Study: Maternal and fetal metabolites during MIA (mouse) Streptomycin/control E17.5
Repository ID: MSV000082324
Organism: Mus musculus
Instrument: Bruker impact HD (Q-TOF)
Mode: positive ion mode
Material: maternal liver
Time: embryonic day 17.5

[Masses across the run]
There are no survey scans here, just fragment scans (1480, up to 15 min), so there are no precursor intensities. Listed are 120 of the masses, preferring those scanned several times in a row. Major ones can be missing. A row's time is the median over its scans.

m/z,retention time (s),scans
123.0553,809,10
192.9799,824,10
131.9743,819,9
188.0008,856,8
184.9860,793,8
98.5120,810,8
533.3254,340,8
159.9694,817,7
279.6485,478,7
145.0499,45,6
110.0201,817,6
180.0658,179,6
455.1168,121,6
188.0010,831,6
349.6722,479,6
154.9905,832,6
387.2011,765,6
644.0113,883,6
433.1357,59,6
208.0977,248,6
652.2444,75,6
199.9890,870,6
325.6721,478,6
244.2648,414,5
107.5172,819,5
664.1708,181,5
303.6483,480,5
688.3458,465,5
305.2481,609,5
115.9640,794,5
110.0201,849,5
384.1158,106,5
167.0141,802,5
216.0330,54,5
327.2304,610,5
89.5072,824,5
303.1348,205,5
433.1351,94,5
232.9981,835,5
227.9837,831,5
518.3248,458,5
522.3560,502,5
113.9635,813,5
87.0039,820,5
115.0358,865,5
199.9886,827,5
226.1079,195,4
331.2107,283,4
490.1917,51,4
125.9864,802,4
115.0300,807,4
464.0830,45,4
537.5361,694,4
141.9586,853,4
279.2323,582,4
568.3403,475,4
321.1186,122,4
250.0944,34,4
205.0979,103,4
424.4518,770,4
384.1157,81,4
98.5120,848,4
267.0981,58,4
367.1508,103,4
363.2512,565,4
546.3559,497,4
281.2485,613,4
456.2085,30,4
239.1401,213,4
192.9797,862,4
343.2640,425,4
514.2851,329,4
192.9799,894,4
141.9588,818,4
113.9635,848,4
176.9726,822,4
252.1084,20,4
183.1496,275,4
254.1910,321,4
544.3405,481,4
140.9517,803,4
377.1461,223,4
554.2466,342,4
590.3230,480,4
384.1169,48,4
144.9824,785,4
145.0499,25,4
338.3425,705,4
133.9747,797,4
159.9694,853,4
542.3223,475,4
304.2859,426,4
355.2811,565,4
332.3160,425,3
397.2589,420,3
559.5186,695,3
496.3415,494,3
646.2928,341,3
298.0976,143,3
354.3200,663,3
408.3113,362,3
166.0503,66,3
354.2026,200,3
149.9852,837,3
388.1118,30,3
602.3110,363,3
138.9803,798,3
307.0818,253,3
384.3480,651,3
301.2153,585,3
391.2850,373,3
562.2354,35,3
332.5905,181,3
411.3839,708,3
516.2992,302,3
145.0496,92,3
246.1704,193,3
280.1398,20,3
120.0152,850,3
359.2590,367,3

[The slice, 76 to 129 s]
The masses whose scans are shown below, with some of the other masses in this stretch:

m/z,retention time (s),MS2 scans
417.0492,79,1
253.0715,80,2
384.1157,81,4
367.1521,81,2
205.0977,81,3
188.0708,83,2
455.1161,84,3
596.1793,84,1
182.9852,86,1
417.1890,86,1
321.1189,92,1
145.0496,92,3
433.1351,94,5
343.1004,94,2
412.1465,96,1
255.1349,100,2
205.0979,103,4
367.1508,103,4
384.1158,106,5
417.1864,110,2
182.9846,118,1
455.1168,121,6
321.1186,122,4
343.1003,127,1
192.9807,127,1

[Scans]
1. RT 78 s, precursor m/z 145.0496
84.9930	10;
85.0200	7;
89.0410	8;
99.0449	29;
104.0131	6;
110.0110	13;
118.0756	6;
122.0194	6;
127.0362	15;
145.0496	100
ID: The ion is C6H9O4+.

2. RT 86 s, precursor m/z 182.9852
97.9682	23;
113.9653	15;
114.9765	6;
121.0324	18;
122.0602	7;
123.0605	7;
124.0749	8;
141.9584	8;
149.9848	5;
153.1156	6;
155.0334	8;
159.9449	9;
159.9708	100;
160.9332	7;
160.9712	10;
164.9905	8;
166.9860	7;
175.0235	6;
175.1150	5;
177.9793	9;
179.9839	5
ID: Likely inorganic or metal-containing ion.

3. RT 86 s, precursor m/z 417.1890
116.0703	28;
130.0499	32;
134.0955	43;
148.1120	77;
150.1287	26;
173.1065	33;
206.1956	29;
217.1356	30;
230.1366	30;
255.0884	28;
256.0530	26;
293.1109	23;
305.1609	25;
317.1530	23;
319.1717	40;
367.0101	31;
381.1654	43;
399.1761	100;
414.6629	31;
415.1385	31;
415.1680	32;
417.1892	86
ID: Small ions: 150.1287 C10H16N+, 130.0499 C5H8NO3+, 116.0703 C5H10NO2+.

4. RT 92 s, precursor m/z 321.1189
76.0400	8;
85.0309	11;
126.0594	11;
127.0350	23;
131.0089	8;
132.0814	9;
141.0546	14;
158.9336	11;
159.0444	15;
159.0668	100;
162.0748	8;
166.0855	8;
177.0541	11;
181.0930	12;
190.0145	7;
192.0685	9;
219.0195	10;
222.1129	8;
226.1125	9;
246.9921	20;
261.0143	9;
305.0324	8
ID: Neutral losses: C6H10O5 to 159.0668, C6H12O6 to 141.0546. Small ions: 132.0814 C9H10N+, 76.0400 C2H6NO2+.

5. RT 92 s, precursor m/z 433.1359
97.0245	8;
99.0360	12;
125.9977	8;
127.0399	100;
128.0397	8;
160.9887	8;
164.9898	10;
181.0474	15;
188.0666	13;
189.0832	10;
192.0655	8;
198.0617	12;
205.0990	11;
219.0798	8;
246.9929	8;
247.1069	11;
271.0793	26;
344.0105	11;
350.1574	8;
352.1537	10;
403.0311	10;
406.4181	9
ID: Ion formula probably C18H25O12+. This scan alone may not settle the call.

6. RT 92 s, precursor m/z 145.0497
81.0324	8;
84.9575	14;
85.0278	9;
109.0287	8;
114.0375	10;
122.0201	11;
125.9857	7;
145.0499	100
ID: The ion is C6H9O4+.

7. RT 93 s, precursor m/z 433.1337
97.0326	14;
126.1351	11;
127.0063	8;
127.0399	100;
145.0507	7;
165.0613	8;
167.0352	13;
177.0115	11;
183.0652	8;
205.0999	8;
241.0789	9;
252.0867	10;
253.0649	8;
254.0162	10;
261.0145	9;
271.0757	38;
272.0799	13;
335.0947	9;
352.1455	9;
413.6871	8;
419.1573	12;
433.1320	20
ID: Ion C18H25O12+, likely [M+H]+ of C18H24O12; structure open.
Peaks:
  127.0399 C6H7O3+
  145.0507 C6H9O4+
  167.0352 C8H7O4+
  183.0652 C9H11O4+
  433.1320 C18H25O12+ precursor

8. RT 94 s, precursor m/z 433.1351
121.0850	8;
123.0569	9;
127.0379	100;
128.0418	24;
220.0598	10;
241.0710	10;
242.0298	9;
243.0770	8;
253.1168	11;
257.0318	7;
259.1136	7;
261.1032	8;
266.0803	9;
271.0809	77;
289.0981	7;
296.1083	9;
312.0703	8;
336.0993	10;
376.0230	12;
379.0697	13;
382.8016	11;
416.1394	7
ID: Ion formula probably C18H25O12+.

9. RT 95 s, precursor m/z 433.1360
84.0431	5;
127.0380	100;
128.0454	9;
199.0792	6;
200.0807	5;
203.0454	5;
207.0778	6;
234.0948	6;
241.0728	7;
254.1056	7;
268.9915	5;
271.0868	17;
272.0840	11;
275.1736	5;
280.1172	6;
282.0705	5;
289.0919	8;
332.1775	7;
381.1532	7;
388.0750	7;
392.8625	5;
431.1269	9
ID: Ion C18H25O12+, likely [M+H]+ of C18H24O12; structure open.
Peaks:
  127.0380 C6H7O3+
  241.0728 C11H13O6+
  289.0919 C12H17O8+

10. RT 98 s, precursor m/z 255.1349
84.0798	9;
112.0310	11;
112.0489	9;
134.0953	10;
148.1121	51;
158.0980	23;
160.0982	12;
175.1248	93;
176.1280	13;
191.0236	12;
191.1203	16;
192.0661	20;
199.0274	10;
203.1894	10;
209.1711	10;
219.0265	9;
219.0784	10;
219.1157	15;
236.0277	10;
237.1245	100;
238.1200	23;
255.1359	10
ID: [M+H]+ of C12H18N2O4; best candidate, uncertain: pyrraline, NC(CCCCn1c(C=O)ccc1CO)C(=O)O.
Structure candidates for C12H18N2O4 [M+H]+, most likely first:
  pyrraline, NC(CCCCn1c(C=O)ccc1CO)C(=O)O 0.60
  none of these 0.40
Peaks:
  84.0798 C5H10N+
  148.1121 C10H14N+
  158.0980 C11H12N+
  160.0982 C7H14NO3+ (C5H5NO lost)
  175.1248 C11H15N2+ (CH4O4 lost)
  192.0661 C10H10NO3+
  237.1245 C12H17N2O3+ (H2O lost)
  255.1359 C12H19N2O4+ precursor

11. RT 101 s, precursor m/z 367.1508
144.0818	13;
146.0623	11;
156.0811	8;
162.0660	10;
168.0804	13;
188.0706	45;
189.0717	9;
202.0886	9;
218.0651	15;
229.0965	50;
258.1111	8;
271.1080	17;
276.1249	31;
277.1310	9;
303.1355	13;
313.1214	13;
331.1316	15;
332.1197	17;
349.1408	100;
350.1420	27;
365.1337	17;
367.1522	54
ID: Ion C17H23N2O7+, likely [M+H]+ of C17H22N2O7; structure open.
Structure candidates for C17H22N2O7 [M+H]+, most likely first:
  1-beta-D-Glucopyranosyl-L-tryptophan, NC(Cc1cn(C2OC(CO)C(O)C(O)C2O)c2ccccc12)C(=O)O 0.22
  Tryptophan 2-C-mannoside, NC(Cc1c(C2OC(CO)C(O)C(O)C2O)[nH]c2ccccc12)C(=O)O 0.07
  O=C(O)C1Cc2c([nH]c3ccccc23)C(C(O)C(O)C(O)C(O)CO)N1 0.04
  NC(Cc1c[nH]c2ccccc12)C(=O)OC1C(O)OC(CO)C(O)C1O 0.03
  none of these 0.64
Peaks:
  144.0818 C10H10N+
  156.0811 C11H10N+
  168.0804 C12H10N+
  188.0706 C11H10NO2+
  218.0651 C8H12NO6+
  229.0965 C13H13N2O2+
  271.1080 C15H15N2O3+
  276.1249 C15H18NO4+ (C2H5NO3 lost)
  303.1355 C16H19N2O4+ (CH2O2 + H2O lost)
  313.1214 C17H17N2O4+ (3 H2O lost)
  331.1316 C17H19N2O5+ (2 H2O lost)
  349.1408 C17H21N2O6+ (H2O lost)
  367.1522 C17H23N2O7+ precursor

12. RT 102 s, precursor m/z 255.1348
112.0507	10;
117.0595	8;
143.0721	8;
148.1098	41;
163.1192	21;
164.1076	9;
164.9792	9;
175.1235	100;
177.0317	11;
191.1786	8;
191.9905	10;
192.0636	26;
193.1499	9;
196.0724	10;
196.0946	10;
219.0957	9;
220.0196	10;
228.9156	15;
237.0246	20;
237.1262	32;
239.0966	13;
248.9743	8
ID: Ion C12H19N2O4+, likely [M+H]+ of C12H18N2O4; structure open.

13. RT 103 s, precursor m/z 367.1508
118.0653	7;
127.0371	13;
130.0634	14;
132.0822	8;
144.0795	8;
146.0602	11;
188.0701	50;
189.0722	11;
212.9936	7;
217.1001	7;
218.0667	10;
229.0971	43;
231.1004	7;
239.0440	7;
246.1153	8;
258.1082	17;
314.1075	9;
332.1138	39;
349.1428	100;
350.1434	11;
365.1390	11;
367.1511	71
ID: [M+H]+ of C17H22N2O7; a weak lead is 1-beta-D-Glucopyranosyl-L-tryptophan, NC(Cc1cn(C2OC(CO)C(O)C(O)C2O)c2ccccc12)C(=O)O or something close to it. This scan alone may not settle the call.
Structure candidates for C17H22N2O7 [M+H]+, most likely first:
  1-beta-D-Glucopyranosyl-L-tryptophan, NC(Cc1cn(C2OC(CO)C(O)C(O)C2O)c2ccccc12)C(=O)O 0.37
  N-(1-Deoxy-1-fructosyl)tryptophan, O=C(O)C(Cc1c[nH]c2ccccc12)NCC1(O)OC(CO)C(O)C1O 0.07
  none of these 0.56
Peaks:
  118.0653 C8H8N+
  132.0822 C9H10N+
  146.0602 C9H8NO+
  188.0701 C11H10NO2+
  218.0667 C8H12NO6+
  229.0971 C13H13N2O2+
  332.1138 C17H18NO6+ (H2O + NH3 lost)
  349.1428 C17H21N2O6+ (H2O lost)
  367.1511 C17H23N2O7+ precursor

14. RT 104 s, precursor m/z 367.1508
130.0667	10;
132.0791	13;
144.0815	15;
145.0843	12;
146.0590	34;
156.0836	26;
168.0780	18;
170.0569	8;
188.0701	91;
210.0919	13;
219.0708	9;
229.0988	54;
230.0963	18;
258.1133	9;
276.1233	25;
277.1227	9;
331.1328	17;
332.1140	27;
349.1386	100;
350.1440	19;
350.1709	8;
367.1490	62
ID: [M+H]+ of C17H22N2O7; probably 1-beta-D-Glucopyranosyl-L-tryptophan, NC(Cc1cn(C2OC(CO)C(O)C(O)C2O)c2ccccc12)C(=O)O or a near isomer.
Structure candidates for C17H22N2O7 [M+H]+, most likely first:
  1-beta-D-Glucopyranosyl-L-tryptophan, NC(Cc1cn(C2OC(CO)C(O)C(O)C2O)c2ccccc12)C(=O)O 0.18
  Tryptophan 2-C-mannoside, NC(Cc1c(C2OC(CO)C(O)C(O)C2O)[nH]c2ccccc12)C(=O)O 0.11
  none of these 0.71
Peaks:
  130.0667 C9H8N+
  144.0815 C10H10N+
  188.0701 C11H10NO2+
  210.0919 C14H12NO+
  229.0988 C13H13N2O2+
  258.1133 C15H16NO3+
  276.1233 C15H18NO4+ (C2H5NO3 lost)
  332.1140 C17H18NO6+ (H2O + NH3 lost)
  349.1386 C17H21N2O6+ (H2O lost)
  367.1490 C17H23N2O7+ precursor

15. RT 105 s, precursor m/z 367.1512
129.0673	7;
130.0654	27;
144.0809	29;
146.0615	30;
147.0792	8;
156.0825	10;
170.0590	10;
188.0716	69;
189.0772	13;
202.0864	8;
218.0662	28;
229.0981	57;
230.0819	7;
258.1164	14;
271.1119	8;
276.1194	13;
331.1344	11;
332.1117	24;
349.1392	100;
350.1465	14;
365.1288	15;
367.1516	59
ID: [M+H]+ of C17H22N2O7; probably 1-beta-D-Glucopyranosyl-L-tryptophan, NC(Cc1cn(C2OC(CO)C(O)C(O)C2O)c2ccccc12)C(=O)O or a near isomer.
Peaks:
  129.0673 C5H9N2O2+
  130.0654 C9H8N+
  144.0809 C10H10N+
  146.0615 C9H8NO+
  156.0825 C11H10N+
  188.0716 C11H10NO2+
  202.0864 C12H12NO2+
  218.0662 C8H12NO6+
  229.0981 C13H13N2O2+
  230.0819 C13H12NO3+
  332.1117 C17H18NO6+ (H2O + NH3 lost)
  349.1392 C17H21N2O6+ (H2O lost)
  367.1516 C17H23N2O7+ precursor

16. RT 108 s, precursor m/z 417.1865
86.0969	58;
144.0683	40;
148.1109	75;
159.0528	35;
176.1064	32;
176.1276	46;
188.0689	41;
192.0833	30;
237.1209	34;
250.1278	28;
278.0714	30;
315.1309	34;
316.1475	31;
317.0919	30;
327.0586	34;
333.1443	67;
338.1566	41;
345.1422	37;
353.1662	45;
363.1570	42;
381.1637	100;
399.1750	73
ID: Neutral losses: H2O to 399.1750, 2 H2O to 381.1637, 3 H2O to 363.1570, C6H12O6 to 237.1209. Small ions: 86.0969 C5H12N+. Commonly read as 86.0969 (leucine or isoleucine immonium), though other structures fit. Candidate ion formulas, none certain: C18H29N2O9+, score 0.47.

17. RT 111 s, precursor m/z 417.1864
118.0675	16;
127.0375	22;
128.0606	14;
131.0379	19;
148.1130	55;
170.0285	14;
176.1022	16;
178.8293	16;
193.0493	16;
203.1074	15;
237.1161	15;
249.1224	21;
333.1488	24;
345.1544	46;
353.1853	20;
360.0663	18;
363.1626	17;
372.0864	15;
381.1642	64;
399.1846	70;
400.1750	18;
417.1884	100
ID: Neutral losses: 2 H2O to 381.1642. Small ions: 148.1130 C10H14N+.

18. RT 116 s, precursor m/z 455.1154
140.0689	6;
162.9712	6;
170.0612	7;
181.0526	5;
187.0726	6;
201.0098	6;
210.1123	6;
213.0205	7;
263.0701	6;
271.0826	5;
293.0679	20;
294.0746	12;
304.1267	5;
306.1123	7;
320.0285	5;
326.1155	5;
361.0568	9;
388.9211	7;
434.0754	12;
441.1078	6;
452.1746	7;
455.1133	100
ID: Ion formula probably C18H24NaO12+. This ion alone may not settle the call.

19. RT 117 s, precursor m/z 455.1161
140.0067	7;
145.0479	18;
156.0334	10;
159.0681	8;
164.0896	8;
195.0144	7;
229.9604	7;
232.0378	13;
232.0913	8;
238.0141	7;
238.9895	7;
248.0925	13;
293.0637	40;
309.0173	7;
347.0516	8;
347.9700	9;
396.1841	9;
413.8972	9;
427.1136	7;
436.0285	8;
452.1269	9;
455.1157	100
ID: The ion is C18H24NaO12+. This ion alone may not settle the call.

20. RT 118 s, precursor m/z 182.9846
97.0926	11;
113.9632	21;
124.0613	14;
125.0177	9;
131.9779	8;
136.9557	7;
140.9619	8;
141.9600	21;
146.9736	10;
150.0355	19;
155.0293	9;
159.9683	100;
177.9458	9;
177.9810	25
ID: Likely inorganic or metal-containing ion.

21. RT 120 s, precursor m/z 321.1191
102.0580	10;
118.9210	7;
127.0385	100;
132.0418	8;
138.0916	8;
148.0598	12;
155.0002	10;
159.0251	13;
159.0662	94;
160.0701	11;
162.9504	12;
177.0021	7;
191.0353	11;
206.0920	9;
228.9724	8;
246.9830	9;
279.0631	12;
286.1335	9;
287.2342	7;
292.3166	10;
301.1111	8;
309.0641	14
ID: Ion formula probably C13H21O9+.
Peaks:
  127.0385 C6H7O3+
  159.0662 C7H11O4+
  177.0021 C5H5O7+
  191.0353 C10H7O4+

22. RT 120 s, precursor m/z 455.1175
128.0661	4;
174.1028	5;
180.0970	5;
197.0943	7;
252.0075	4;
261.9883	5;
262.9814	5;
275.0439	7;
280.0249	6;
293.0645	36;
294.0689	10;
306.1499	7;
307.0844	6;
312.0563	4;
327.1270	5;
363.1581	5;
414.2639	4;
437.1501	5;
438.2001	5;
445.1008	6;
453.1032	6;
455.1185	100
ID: Ion formula probably C18H24NaO12+.

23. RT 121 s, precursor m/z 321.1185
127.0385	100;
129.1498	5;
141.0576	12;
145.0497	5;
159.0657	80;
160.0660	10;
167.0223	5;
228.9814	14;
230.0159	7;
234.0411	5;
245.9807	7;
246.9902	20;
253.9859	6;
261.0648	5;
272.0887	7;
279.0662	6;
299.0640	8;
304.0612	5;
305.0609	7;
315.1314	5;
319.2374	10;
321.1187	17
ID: Ion C13H21O9+, likely [M+H]+ of C13H20O9; structure open.
Peaks:
  127.0385 C6H7O3+
  145.0497 C6H9O4+
  159.0657 C7H11O4+
  321.1187 C13H21O9+ precursor

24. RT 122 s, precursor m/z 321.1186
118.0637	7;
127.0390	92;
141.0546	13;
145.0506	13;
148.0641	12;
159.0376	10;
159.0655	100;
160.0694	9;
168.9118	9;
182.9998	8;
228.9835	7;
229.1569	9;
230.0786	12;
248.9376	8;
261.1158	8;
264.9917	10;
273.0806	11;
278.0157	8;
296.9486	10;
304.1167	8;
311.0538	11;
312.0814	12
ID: Ion formula probably C13H21O9+.
Peaks:
  127.0390 C6H7O3+
  141.0546 C7H9O3+
  145.0506 C6H9O4+
  159.0655 C7H11O4+

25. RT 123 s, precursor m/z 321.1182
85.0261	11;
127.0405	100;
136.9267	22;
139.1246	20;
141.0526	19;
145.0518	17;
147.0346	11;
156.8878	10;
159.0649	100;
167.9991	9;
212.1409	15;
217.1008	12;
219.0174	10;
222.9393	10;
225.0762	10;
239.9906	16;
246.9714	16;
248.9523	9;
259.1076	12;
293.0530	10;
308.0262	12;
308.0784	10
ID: Ion formula probably C13H21O9+.
Peaks:
  127.0405 C6H7O3+
  159.0649 C7H11O4+
  225.0762 C11H13O5+

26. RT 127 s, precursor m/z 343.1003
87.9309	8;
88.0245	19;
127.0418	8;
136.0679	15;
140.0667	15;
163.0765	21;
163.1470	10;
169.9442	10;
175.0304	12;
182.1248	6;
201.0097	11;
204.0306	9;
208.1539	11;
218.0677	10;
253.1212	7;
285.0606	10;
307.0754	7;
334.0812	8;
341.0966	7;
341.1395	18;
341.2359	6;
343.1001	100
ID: The ion is C13H20NaO9+. This ion alone may not settle the call.

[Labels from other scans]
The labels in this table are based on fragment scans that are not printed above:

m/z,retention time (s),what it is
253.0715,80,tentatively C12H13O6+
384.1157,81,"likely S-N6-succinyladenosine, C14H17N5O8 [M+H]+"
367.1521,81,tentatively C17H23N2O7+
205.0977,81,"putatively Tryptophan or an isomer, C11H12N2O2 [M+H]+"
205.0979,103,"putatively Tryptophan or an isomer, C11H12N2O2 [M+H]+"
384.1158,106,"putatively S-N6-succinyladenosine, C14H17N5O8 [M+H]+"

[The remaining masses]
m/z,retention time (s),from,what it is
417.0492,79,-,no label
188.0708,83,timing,probably [M+H-NH3]+ of the molecule that gives 205.0977 (putatively Tryptophan or an isomer)
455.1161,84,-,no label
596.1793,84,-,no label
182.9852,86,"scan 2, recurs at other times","probably an inorganic or metal-containing ion (perhaps background, or a peak's tail)"
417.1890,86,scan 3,no label
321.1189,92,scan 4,no label
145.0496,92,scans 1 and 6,probably C6H9O4+
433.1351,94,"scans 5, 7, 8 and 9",probably C18H24O12 [M+H]+
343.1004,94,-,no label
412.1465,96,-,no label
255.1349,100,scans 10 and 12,"tentatively pyrraline, C12H18N2O4 [M+H]+"
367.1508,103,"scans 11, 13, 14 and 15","likely 1-beta-D-Glucopyranosyl-L-tryptophan or an isomer, C17H22N2O7 [M+H]+"
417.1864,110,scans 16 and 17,no label
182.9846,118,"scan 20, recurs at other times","probably an inorganic or metal-containing ion (perhaps background, or a peak's tail)"
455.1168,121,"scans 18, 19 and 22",tentatively C18H24NaO12+
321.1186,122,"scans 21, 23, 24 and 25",probably C13H20O9 [M+H]+
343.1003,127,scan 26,probably C13H20NaO9+
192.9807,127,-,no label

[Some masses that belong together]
- At 81 s, 2 masses probably come from one molecule, putatively Tryptophan or an isomer (C11H12N2O2): 205.0977 [M+H]+ and 188.0708 [M+H-NH3]+.